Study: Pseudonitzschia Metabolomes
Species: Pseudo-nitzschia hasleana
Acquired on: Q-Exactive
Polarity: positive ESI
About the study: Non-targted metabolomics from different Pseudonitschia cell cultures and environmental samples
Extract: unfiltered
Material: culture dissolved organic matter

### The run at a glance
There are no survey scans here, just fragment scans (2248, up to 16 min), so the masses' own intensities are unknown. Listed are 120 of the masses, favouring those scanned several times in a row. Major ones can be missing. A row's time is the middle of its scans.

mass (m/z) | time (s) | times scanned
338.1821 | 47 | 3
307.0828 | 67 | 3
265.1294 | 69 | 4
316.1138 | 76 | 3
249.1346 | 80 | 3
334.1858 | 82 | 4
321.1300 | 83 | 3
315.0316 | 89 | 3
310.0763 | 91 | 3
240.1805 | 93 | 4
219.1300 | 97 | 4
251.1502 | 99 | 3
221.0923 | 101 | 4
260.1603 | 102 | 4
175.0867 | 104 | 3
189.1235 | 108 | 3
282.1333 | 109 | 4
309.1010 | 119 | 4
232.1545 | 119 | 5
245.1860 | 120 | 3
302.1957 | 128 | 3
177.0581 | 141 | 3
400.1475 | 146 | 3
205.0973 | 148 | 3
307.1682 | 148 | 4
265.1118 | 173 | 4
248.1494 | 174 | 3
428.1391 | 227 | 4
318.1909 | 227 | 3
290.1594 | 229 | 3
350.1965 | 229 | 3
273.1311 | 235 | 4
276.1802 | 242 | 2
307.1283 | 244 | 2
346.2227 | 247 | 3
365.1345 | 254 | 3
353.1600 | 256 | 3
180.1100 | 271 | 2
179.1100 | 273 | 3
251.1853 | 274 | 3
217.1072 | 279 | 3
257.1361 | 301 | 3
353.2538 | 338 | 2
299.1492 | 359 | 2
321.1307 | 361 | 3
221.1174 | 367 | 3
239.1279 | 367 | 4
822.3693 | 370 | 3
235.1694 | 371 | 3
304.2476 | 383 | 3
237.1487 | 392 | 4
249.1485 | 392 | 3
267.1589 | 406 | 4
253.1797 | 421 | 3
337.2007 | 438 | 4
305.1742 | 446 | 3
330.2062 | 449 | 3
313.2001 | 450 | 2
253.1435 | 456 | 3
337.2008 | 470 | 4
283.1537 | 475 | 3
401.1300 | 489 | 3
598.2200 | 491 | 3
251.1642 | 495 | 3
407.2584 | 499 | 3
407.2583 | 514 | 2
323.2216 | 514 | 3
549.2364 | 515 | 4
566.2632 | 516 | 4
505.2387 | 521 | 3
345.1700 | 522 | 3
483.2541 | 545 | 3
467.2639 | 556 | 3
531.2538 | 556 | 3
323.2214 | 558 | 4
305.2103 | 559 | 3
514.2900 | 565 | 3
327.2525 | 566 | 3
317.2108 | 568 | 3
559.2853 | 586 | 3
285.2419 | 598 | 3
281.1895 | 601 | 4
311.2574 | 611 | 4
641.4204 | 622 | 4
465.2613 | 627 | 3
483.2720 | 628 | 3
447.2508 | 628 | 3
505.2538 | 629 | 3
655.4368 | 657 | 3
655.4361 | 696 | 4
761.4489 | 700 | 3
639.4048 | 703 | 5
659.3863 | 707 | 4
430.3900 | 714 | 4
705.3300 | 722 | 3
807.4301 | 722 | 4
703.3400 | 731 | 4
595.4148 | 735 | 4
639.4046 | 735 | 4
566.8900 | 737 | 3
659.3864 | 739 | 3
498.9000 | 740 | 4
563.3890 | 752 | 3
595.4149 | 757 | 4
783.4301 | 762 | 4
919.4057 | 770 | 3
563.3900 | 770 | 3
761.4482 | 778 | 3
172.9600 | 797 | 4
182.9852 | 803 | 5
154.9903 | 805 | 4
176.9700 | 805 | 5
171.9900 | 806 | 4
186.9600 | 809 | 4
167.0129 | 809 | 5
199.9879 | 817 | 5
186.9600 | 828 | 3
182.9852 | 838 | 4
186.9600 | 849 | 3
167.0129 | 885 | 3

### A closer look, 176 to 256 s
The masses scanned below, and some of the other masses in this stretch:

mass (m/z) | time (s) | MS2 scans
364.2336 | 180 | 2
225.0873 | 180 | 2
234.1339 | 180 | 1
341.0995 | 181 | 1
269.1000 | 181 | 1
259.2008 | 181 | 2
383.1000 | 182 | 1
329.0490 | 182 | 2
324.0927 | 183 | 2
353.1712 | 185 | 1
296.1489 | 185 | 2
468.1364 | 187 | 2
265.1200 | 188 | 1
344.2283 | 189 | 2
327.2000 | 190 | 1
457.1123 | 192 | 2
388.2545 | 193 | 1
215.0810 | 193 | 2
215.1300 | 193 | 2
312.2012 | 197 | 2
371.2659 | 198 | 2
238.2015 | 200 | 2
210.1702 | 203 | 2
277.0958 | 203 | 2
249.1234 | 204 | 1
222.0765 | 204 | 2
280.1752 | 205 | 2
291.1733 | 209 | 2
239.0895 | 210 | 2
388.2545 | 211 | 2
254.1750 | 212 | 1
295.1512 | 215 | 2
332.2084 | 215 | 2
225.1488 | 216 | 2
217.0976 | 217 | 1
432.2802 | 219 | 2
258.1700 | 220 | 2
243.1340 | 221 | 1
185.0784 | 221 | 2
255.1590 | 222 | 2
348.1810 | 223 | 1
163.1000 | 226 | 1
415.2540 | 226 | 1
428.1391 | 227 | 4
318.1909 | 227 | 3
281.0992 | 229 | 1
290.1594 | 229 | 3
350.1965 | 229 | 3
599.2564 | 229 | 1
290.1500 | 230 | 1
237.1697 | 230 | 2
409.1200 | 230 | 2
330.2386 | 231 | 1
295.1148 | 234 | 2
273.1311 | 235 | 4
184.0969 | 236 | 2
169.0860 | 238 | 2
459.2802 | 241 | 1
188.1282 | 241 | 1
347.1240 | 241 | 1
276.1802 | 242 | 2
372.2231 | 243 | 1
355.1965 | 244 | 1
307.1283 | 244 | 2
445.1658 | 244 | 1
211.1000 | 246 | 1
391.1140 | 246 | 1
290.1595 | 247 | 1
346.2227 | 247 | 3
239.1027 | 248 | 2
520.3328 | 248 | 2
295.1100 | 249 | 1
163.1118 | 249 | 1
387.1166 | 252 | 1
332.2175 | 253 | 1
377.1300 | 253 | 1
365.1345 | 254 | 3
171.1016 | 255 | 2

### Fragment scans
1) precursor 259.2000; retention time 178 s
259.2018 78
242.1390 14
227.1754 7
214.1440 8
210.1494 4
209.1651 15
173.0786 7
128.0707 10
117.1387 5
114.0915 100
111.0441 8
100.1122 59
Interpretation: Low-mass fragments fit 128.0707 C6H10NO2+, 114.0915 C6H12NO+, 100.1122 C6H14N+. No formula scored well. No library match.

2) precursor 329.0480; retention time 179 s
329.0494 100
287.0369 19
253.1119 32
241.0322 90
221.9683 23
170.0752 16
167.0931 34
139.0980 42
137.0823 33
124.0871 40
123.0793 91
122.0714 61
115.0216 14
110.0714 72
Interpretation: Ion formula C11H14NaO10+; adduct and structure open. Another ion of the same compound would help confirm this.

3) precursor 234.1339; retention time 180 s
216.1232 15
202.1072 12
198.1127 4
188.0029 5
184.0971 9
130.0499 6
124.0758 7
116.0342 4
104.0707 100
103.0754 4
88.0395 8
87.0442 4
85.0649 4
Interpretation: Tentatively Methyl pantothenate, COC(=O)CCNC(=O)C(O)C(C)(C)CO (C10H19NO5, [M+H]+). Likely class: Carboxylic acids and derivatives.
Chance of each structure for C10H19NO5 [M+H]+: Methyl pantothenate, COC(=O)CCNC(=O)C(O)C(C)(C)CO (0.64); something else (0.36)
Annotated peaks: 85.0649: C5H9O+; 87.0442: C4H7O2+; 88.0395: C3H6NO2+; 103.0754: C5H11O2+; 104.0707: C4H10NO2+; 116.0342: C4H6NO3+; 124.0758: C7H10NO+; 130.0499: C5H8NO3+; 184.0971: C9H14NO3+; 198.1127: C10H16NO3+ loss of 2 H2O; 202.1072: C9H16NO4+ loss of CH4O; 216.1232: C10H18NO4+ loss of H2O

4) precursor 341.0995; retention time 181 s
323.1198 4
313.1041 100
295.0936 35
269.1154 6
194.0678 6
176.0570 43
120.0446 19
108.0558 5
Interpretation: Tentatively Nc1nc2ncc(CN(C=O)c3ccc(C(=O)O)cc3)nc2c(=O)[nH]1 (C15H12N6O4, [M+H]+).
Chance of each structure for C15H12N6O4 [M+H]+: Nc1nc2ncc(CN(C=O)c3ccc(C(=O)O)cc3)nc2c(=O)[nH]1 (0.55); Nc1nc2ncc(CNc3ccc(C(=O)C(=O)O)cc3)nc2c(=O)[nH]1 (0.05); something else (0.40)
Annotated peaks: 108.0558: C5H6N3+; 120.0446: C7H6NO+; 176.0570: C7H6N5O+; 194.0678: C7H8N5O2+; 269.1154: C13H13N6O+ loss of C2O3; 295.0936: C14H11N6O2+ loss of CH2O2; 313.1041: C14H13N6O3+ loss of CO

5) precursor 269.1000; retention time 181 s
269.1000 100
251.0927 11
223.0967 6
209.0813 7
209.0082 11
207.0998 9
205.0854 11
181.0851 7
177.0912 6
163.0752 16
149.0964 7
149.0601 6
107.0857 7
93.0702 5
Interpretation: Ion C11H18NaO6+, likely [M+Na]+ of C11H18O6; structure open.
Annotated peaks: 93.0702: C7H9+; 107.0857: C8H11+; 149.0601: C9H9O2+; 149.0964: C10H13O+; 163.0752: C10H11O2+; 177.0912: C11H13O2+; 181.0851: C10H13O3+; 207.0998: C10H16NaO3+ loss of CH2O3; 209.0813: C11H13O4+; 269.1000: C11H18NaO6+ precursor

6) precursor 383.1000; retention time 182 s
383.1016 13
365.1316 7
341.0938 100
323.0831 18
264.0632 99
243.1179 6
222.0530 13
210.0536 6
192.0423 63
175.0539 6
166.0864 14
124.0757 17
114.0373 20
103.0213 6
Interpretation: Low-mass fragments fit 166.0864 C9H12NO2+, 124.0757 C7H10NO+. No formula scored well. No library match.

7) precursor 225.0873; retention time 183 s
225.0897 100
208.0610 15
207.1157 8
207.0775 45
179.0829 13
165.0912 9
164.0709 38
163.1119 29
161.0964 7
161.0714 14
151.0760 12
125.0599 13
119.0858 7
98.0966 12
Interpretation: Losses from the precursor: NH3 to 208.0610, H2O to 207.0775, CH2O2 to 179.0829, CH2O2 + H2O to 161.0714. Low-mass fragments fit 151.0760 C9H11O2+, 125.0599 C7H9O2+, 119.0858 C9H11+, 98.0966 C6H12N+. No formula scored well. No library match.

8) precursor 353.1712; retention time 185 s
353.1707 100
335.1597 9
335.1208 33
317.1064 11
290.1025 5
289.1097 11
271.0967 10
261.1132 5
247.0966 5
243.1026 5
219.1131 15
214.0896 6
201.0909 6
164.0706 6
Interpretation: Ion C17H25N2O6+, likely [M+H]+ of C17H24N2O6; structure open. A better scan would help confirm this.
Annotated peaks: 164.0706: C9H10NO2+; 201.0909: C13H13O2+; 219.1131: C12H15N2O2+; 243.1026: C15H15O3+; 247.0966: C14H15O4+; 261.1132: C15H17O4+ loss of C2H8N2O2; 271.0967: C16H15O4+; 290.1025: C15H16NO5+; 335.1597: C17H23N2O5+ loss of H2O; 353.1707: C17H25N2O6+ precursor

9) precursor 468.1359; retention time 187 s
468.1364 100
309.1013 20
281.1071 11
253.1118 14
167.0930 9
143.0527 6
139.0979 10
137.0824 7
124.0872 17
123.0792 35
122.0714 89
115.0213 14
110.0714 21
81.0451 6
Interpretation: Low-mass fragments fit 167.0930 C7H11N4O+, 139.0979 C6H11N4+, 137.0824 C6H9N4+, 124.0872 C6H10N3+, 122.0714 C6H8N3+, 110.0714 C5H8N3+, 81.0451 C4H5N2+. Commonly read as 110.0714 (histidine immonium), though other structures fit. No formula scored well. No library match.

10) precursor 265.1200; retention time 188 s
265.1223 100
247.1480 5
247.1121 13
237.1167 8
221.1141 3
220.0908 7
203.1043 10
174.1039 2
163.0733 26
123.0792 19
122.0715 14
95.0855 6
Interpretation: Low-mass fragments fit 122.0715 C6H8N3+, 95.0855 C7H11+. Candidate ion formulas, none certain: C14H13N6+, score 0.11. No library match.

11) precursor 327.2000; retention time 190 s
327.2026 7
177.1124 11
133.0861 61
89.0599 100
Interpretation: [M+H]+ of C14H30O8; a weak lead is heptaethylene glycol, OCCOCCOCCOCCOCCOCCOCCO or something close to it.
Chance of each structure for C14H30O8 [M+H]+: heptaethylene glycol, OCCOCCOCCOCCOCCOCCOCCO (0.14); something else (0.86)
Annotated peaks: 89.0599: C4H9O2+; 133.0861: C6H13O3+; 177.1124: C8H17O4+; 327.2026: C14H31O8+ precursor

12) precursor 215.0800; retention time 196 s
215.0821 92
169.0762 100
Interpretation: Ion C12H11N2O2+, likely [M+H]+ of C12H10N2O2; structure open.
Annotated peaks: 169.0762: C11H9N2+ loss of CH2O2; 215.0821: C12H11N2O2+ precursor

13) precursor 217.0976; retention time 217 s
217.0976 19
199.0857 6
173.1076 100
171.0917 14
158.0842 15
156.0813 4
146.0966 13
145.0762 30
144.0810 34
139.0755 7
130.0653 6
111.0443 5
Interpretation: Ion formula C12H13N2O2+; adduct and structure open.
Annotated peaks: 111.0443: C6H7O2+; 130.0653: C9H8N+ loss of C3H5NO2; 139.0755: C8H11O2+ loss of C4H2N2; 144.0810: C10H10N+ loss of C2H3NO2; 145.0762: C9H9N2+ loss of C3H4O2; 146.0966: C10H12N+ loss of C2HNO2; 156.0813: C11H10N+ loss of CH3NO2; 158.0842: C10H10N2+•; 171.0917: C11H11N2+ loss of CH2O2; 173.1076: C11H13N2+ loss of CO2; 217.0976: C12H13N2O2+ precursor

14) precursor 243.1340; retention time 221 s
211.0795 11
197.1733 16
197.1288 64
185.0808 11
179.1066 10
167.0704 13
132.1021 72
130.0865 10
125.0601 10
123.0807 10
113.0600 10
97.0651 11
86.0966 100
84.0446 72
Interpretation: Ion formula C11H19N2O4+; adduct and structure open.
Annotated peaks: 84.0446: C4H6NO+; 86.0966: C5H12N+; 97.0651: C6H9O+; 113.0600: C6H9O2+; 123.0807: C8H11O+; 125.0601: C7H9O2+; 130.0865: C6H12NO2+; 132.1021: C6H14NO2+; 167.0704: C9H11O3+ loss of C2H8N2O; 185.0808: C9H13O4+ loss of C2H6N2; 197.1288: C10H17N2O2+ loss of CH2O2

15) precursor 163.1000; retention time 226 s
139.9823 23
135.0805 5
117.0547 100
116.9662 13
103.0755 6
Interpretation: Low-mass fragments fit 135.0805 C9H11O+. No formula scored well. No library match.

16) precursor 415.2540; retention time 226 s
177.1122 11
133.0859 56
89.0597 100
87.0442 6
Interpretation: Ion formula C18H39O10+; adduct and structure open. Likely class: Organooxygen compounds.
Annotated peaks: 87.0442: C4H7O2+; 89.0597: C4H9O2+; 133.0859: C6H13O3+; 177.1122: C8H17O4+

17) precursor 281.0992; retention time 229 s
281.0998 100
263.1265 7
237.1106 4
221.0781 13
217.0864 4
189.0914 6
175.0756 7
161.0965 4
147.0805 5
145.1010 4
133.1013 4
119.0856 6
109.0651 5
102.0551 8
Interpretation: Losses from the precursor: CO2 to 237.1106, C2H4O2 to 221.0781. Low-mass fragments fit 119.0856 C9H11+, 109.0651 C7H9O+, 102.0551 C4H8NO2+. No formula scored well. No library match.

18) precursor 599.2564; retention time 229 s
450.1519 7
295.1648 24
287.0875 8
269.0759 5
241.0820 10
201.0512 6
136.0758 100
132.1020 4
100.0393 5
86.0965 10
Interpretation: Low-mass fragments fit 136.0758 C8H10NO+, 86.0965 C5H12N+. Commonly read as 136.0758 (tyrosine immonium), though other structures fit. No formula scored well. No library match.

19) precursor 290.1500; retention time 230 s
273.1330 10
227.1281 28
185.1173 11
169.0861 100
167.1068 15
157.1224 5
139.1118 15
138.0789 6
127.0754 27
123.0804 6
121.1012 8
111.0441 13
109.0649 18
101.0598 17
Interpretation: Best ion formula, uncertain: C15H20N3O3+.
Annotated peaks: 101.0598: C5H9O2+; 109.0649: C7H9O+; 111.0441: C6H7O2+; 121.1012: C9H13+; 123.0804: C8H11O+; 127.0754: C7H11O2+; 139.1118: C9H15O+; 157.1224: C9H17O2+; 167.1068: C10H15O2+; 169.0861: C9H13O3+; 185.1173: C10H17O3+

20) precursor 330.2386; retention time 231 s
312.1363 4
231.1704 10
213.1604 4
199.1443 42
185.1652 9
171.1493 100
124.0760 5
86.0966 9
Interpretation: Ion C16H32N3O4+, likely [M+H]+ of C16H31N3O4; structure open.
Chance of each structure for C16H31N3O4 [M+H]+: Val-Val-Ile, CCC(C)C(NC(=O)C(NC(=O)C(N)C(C)C)C(C)C)C(=O)O (0.25); Val-Val-Leu, CC(C)CC(NC(=O)C(NC(=O)C(N)C(C)C)C(C)C)C(=O)O (0.16); something else (0.59)
Annotated peaks: 86.0966: C5H12N+; 124.0760: C7H10NO+; 171.1493: C9H19N2O+; 185.1652: C10H21N2O+; 199.1443: C10H19N2O2+; 213.1604: C11H21N2O2+; 231.1704: C11H23N2O3+ loss of C5H9NO

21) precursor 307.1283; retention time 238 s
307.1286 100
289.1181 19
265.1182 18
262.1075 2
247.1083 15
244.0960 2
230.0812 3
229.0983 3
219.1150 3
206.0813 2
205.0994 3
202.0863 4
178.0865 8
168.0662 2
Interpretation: Ion C15H19N2O5+, likely [M+H]+ of C15H18N2O5; structure open.
Annotated peaks: 168.0662: C8H10NO3+; 178.0865: C10H12NO2+; 202.0863: C12H12NO2+; 206.0813: C11H12NO3+; 229.0983: C13H13N2O2+ loss of C2H6O3; 230.0812: C13H12NO3+ loss of C2H7NO2; 247.1083: C13H15N2O3+ loss of C2H4O2; 262.1075: C14H16NO4+ loss of CH3NO; 265.1182: C13H17N2O4+ loss of C2H2O; 289.1181: C15H17N2O4+ loss of H2O; 307.1286: C15H19N2O5+ precursor

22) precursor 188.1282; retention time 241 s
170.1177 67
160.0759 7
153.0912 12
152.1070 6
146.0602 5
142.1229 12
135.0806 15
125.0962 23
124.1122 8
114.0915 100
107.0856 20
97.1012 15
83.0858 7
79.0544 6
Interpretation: Ion formula C9H18NO3+; adduct and structure open.
Annotated peaks: 79.0544: C6H7+; 83.0858: C6H11+; 97.1012: C7H13+ loss of C2H5NO3; 107.0856: C8H11+; 114.0915: C6H12NO+ loss of C3H6O2; 124.1122: C8H14N+ loss of CH2O2 + H2O; 125.0962: C8H13O+ loss of CH5NO2; 135.0806: C9H11O+ loss of 2 H2O + NH3; 142.1229: C8H16NO+ loss of CH2O2; 152.1070: C9H14NO+ loss of 2 H2O; 153.0912: C9H13O2+ loss of H2O + NH3; 170.1177: C9H16NO2+ loss of H2O

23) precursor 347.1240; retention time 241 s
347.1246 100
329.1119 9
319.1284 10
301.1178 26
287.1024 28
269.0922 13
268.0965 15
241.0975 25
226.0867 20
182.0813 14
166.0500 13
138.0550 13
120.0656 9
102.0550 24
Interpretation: Ion C17H19N2O6+, likely [M+H]+ of C17H18N2O6; structure open.
Annotated peaks: 102.0550: C4H8NO2+; 120.0656: C4H10NO3+; 138.0550: C7H8NO2+; 166.0500: C8H8NO3+; 182.0813: C9H12NO3+; 226.0867: C14H12NO2+; 241.0975: C14H13N2O2+; 268.0965: C16H14NO3+ loss of CH5NO3; 269.0922: C15H13N2O3+ loss of C2H6O3; 287.1024: C15H15N2O4+ loss of C2H4O2; 301.1178: C16H17N2O4+ loss of CH2O2; 319.1284: C16H19N2O5+ loss of CO; 347.1246: C17H19N2O6+ precursor

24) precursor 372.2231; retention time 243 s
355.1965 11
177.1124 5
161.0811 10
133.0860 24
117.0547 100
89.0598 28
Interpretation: Likely COC(=O)COCCOCCOCCOCCOCCOCCO (C15H30O9, [M+NH4]+). Likely class: Carboxylic acids and derivatives.
Chance of each structure for C15H30O9 [M+NH4]+: COC(=O)COCCOCCOCCOCCOCCOCCO (0.73); O=C(O)CCOCCOCCOCCOCCOCCOCCO (0.05); something else (0.22)
Annotated peaks: 89.0598: C4H9O2+; 117.0547: C5H9O3+; 133.0860: C6H13O3+; 161.0811: C7H13O4+; 177.1124: C8H17O4+; 355.1965: C15H31O9+ loss of NH3

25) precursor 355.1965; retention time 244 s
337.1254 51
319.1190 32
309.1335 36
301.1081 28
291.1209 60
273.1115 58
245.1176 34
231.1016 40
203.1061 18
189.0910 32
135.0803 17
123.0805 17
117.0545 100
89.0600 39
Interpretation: Elutes with scan 24, and together they fit one molecule, C15H30O9, as [M+NH4]+ there and [M+H]+ here. That would make the ion C15H31O9+.

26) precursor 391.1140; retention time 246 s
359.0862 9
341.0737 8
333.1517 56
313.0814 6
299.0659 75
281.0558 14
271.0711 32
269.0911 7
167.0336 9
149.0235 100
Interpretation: Ion C18H19N2O8+, likely [M+H]+ of C18H18N2O8; structure open.
Annotated peaks: 149.0235: C8H5O3+; 167.0336: C8H7O4+; 271.0711: C14H11N2O4+; 281.0558: C15H9N2O4+; 299.0659: C15H11N2O5+ loss of C3H8O3; 313.0814: C16H13N2O5+ loss of C2H6O3

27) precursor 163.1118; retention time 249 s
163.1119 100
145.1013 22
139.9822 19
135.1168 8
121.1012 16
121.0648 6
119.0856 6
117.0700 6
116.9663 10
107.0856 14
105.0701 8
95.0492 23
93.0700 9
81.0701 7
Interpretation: Ion formula C11H15O+; adduct and structure open.
Annotated peaks: 81.0701: C6H9+ loss of C5H6O; 93.0700: C7H9+ loss of C4H6O; 95.0492: C6H7O+ loss of C5H8; 105.0701: C8H9+ loss of C3H6O; 107.0856: C8H11+ loss of C3H4O; 117.0700: C9H9+ loss of C2H6O; 119.0856: C9H11+ loss of C2H4O; 121.0648: C8H9O+ loss of C3H6; 121.1012: C9H13+ loss of C2H2O; 135.1168: C10H15+ loss of CO; 145.1013: C11H13+ loss of H2O; 163.1119: C11H15O+ precursor

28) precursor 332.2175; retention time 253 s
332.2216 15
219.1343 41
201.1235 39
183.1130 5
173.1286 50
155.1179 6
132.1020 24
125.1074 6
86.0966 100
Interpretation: Ion C15H30N3O5+, likely [M+H]+ of C15H29N3O5; structure open.
Chance of each structure for C15H29N3O5 [M+H]+: Ile-Ser-Ile, CCC(C)C(N)C(=O)NC(CO)C(=O)NC(C(=O)O)C(C)CC (0.11); Leu-Ser-Leu, CC(C)CC(N)C(=O)NC(CO)C(=O)NC(CC(C)C)C(=O)O (0.06); Ile-Ser-Leu, CCC(C)C(N)C(=O)NC(CO)C(=O)NC(CC(C)C)C(=O)O (0.04); Leu-Ser-Ile, CCC(C)C(NC(=O)C(CO)NC(=O)C(N)CC(C)C)C(=O)O (0.04); something else (0.75)
Annotated peaks: 86.0966: C5H12N+; 125.1074: C7H13N2+; 132.1020: C6H14NO2+; 155.1179: C8H15N2O+; 173.1286: C8H17N2O2+; 183.1130: C9H15N2O2+; 201.1235: C9H17N2O3+; 219.1343: C9H19N2O4+; 332.2216: C15H30N3O5+ precursor

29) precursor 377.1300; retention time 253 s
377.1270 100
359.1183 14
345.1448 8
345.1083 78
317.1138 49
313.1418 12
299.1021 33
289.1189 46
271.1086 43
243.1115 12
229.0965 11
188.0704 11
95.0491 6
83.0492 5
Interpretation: Low-mass fragments fit 95.0491 C6H7O+, 83.0492 C5H7O+. No formula scored well. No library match.

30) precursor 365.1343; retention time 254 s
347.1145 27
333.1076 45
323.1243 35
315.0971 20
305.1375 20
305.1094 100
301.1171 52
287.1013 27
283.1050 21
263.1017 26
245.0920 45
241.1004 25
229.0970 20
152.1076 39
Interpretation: Losses from the precursor: CH4O to 333.1076, C2H2O to 323.1243. Low-mass fragments fit 152.1076 C9H14NO+. No formula scored well. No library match.

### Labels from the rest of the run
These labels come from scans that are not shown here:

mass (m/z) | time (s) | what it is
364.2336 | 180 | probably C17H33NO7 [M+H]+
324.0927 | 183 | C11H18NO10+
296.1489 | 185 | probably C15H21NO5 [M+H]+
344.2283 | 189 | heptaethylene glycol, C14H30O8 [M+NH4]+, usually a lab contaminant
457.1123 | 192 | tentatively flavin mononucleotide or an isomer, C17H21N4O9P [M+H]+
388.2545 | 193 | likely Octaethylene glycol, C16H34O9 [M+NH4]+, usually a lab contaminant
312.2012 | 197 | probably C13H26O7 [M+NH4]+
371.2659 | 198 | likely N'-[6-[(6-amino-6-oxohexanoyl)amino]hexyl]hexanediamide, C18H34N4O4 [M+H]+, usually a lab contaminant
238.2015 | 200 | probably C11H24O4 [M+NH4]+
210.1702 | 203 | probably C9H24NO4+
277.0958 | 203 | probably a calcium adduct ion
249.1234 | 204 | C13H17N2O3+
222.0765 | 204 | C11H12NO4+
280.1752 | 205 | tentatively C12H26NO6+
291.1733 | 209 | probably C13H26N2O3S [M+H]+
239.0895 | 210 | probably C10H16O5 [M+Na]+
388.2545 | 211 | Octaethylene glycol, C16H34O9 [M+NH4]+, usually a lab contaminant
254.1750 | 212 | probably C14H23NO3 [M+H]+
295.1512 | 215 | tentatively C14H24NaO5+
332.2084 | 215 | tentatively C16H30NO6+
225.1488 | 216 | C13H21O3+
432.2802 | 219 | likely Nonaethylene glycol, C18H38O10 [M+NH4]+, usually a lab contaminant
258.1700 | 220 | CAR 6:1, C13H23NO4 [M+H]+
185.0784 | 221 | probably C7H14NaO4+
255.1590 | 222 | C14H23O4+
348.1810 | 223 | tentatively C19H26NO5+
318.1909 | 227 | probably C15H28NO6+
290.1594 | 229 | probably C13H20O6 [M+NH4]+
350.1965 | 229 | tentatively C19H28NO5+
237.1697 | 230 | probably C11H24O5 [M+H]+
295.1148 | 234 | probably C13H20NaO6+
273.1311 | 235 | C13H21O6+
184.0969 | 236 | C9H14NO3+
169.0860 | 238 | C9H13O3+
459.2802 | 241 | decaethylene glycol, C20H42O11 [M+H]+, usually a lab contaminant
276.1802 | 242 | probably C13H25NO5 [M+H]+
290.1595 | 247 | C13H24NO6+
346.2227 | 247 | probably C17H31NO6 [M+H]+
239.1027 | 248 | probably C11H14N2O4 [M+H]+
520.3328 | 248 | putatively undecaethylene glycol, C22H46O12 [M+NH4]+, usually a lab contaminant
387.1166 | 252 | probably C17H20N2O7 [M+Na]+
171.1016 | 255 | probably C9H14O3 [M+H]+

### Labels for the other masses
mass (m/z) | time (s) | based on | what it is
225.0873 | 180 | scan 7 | no label
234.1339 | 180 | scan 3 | tentatively Methyl pantothenate, C10H19NO5 [M+H]+
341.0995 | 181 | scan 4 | tentatively Nc1nc2ncc(CN(C=O)c3ccc(C(=O)O)cc3)nc2c(=O)[nH]1, C15H12N6O4 [M+H]+
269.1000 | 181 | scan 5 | probably C11H18O6 [M+Na]+
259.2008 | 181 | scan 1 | no label
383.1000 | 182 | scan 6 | no label
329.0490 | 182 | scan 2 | probably C11H14NaO10+
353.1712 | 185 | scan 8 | probably C17H24N2O6 [M+H]+
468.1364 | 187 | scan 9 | no label
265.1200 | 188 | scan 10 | no label
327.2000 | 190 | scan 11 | tentatively heptaethylene glycol or an isomer, C14H30O8 [M+H]+, usually a lab contaminant
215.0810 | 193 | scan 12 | probably C12H10N2O2 [M+H]+
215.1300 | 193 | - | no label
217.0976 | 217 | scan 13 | C12H13N2O2+
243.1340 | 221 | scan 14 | C11H19N2O4+
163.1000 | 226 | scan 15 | no label
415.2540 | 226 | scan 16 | C18H39O10+, in a PEG-type series, so probably a contaminant
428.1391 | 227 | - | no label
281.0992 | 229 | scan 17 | no label
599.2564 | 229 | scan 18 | no label
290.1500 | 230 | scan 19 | tentatively C15H20N3O3+
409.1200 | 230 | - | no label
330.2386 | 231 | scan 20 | probably C16H31N3O4 [M+H]+
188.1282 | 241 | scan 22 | C9H18NO3+
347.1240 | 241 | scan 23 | probably C17H18N2O6 [M+H]+
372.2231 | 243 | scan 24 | likely COC(=O)COCCOCCOCCOCCOCCOCCO, C15H30O9 [M+NH4]+, usually a lab contaminant
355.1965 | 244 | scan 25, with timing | probably [M+H]+ of the molecule that gives 372.2231 (likely COC(=O)COCCOCCOCCOCCOCCOCCO), usually a lab contaminant
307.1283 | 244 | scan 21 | probably C15H18N2O5 [M+H]+
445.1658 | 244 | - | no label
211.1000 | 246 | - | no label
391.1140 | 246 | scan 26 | probably C18H18N2O8 [M+H]+
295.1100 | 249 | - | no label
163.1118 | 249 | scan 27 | C11H15O+
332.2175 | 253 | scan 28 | probably C15H29N3O5 [M+H]+
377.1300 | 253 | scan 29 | no label
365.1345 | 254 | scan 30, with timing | probably [M+H]+ of the molecule that gives 387.1166 (C17H20N2O7)

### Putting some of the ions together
- At 243 s, 2 masses probably come from one molecule, likely COC(=O)COCCOCCOCCOCCOCCOCCO (C15H30O9), usually a lab contaminant: 372.2231 [M+NH4]+ and 355.1965 [M+H]+.
- At 252 s, 2 masses probably come from one molecule, C17H20N2O7: 387.1166 [M+Na]+ and 365.1345 [M+H]+.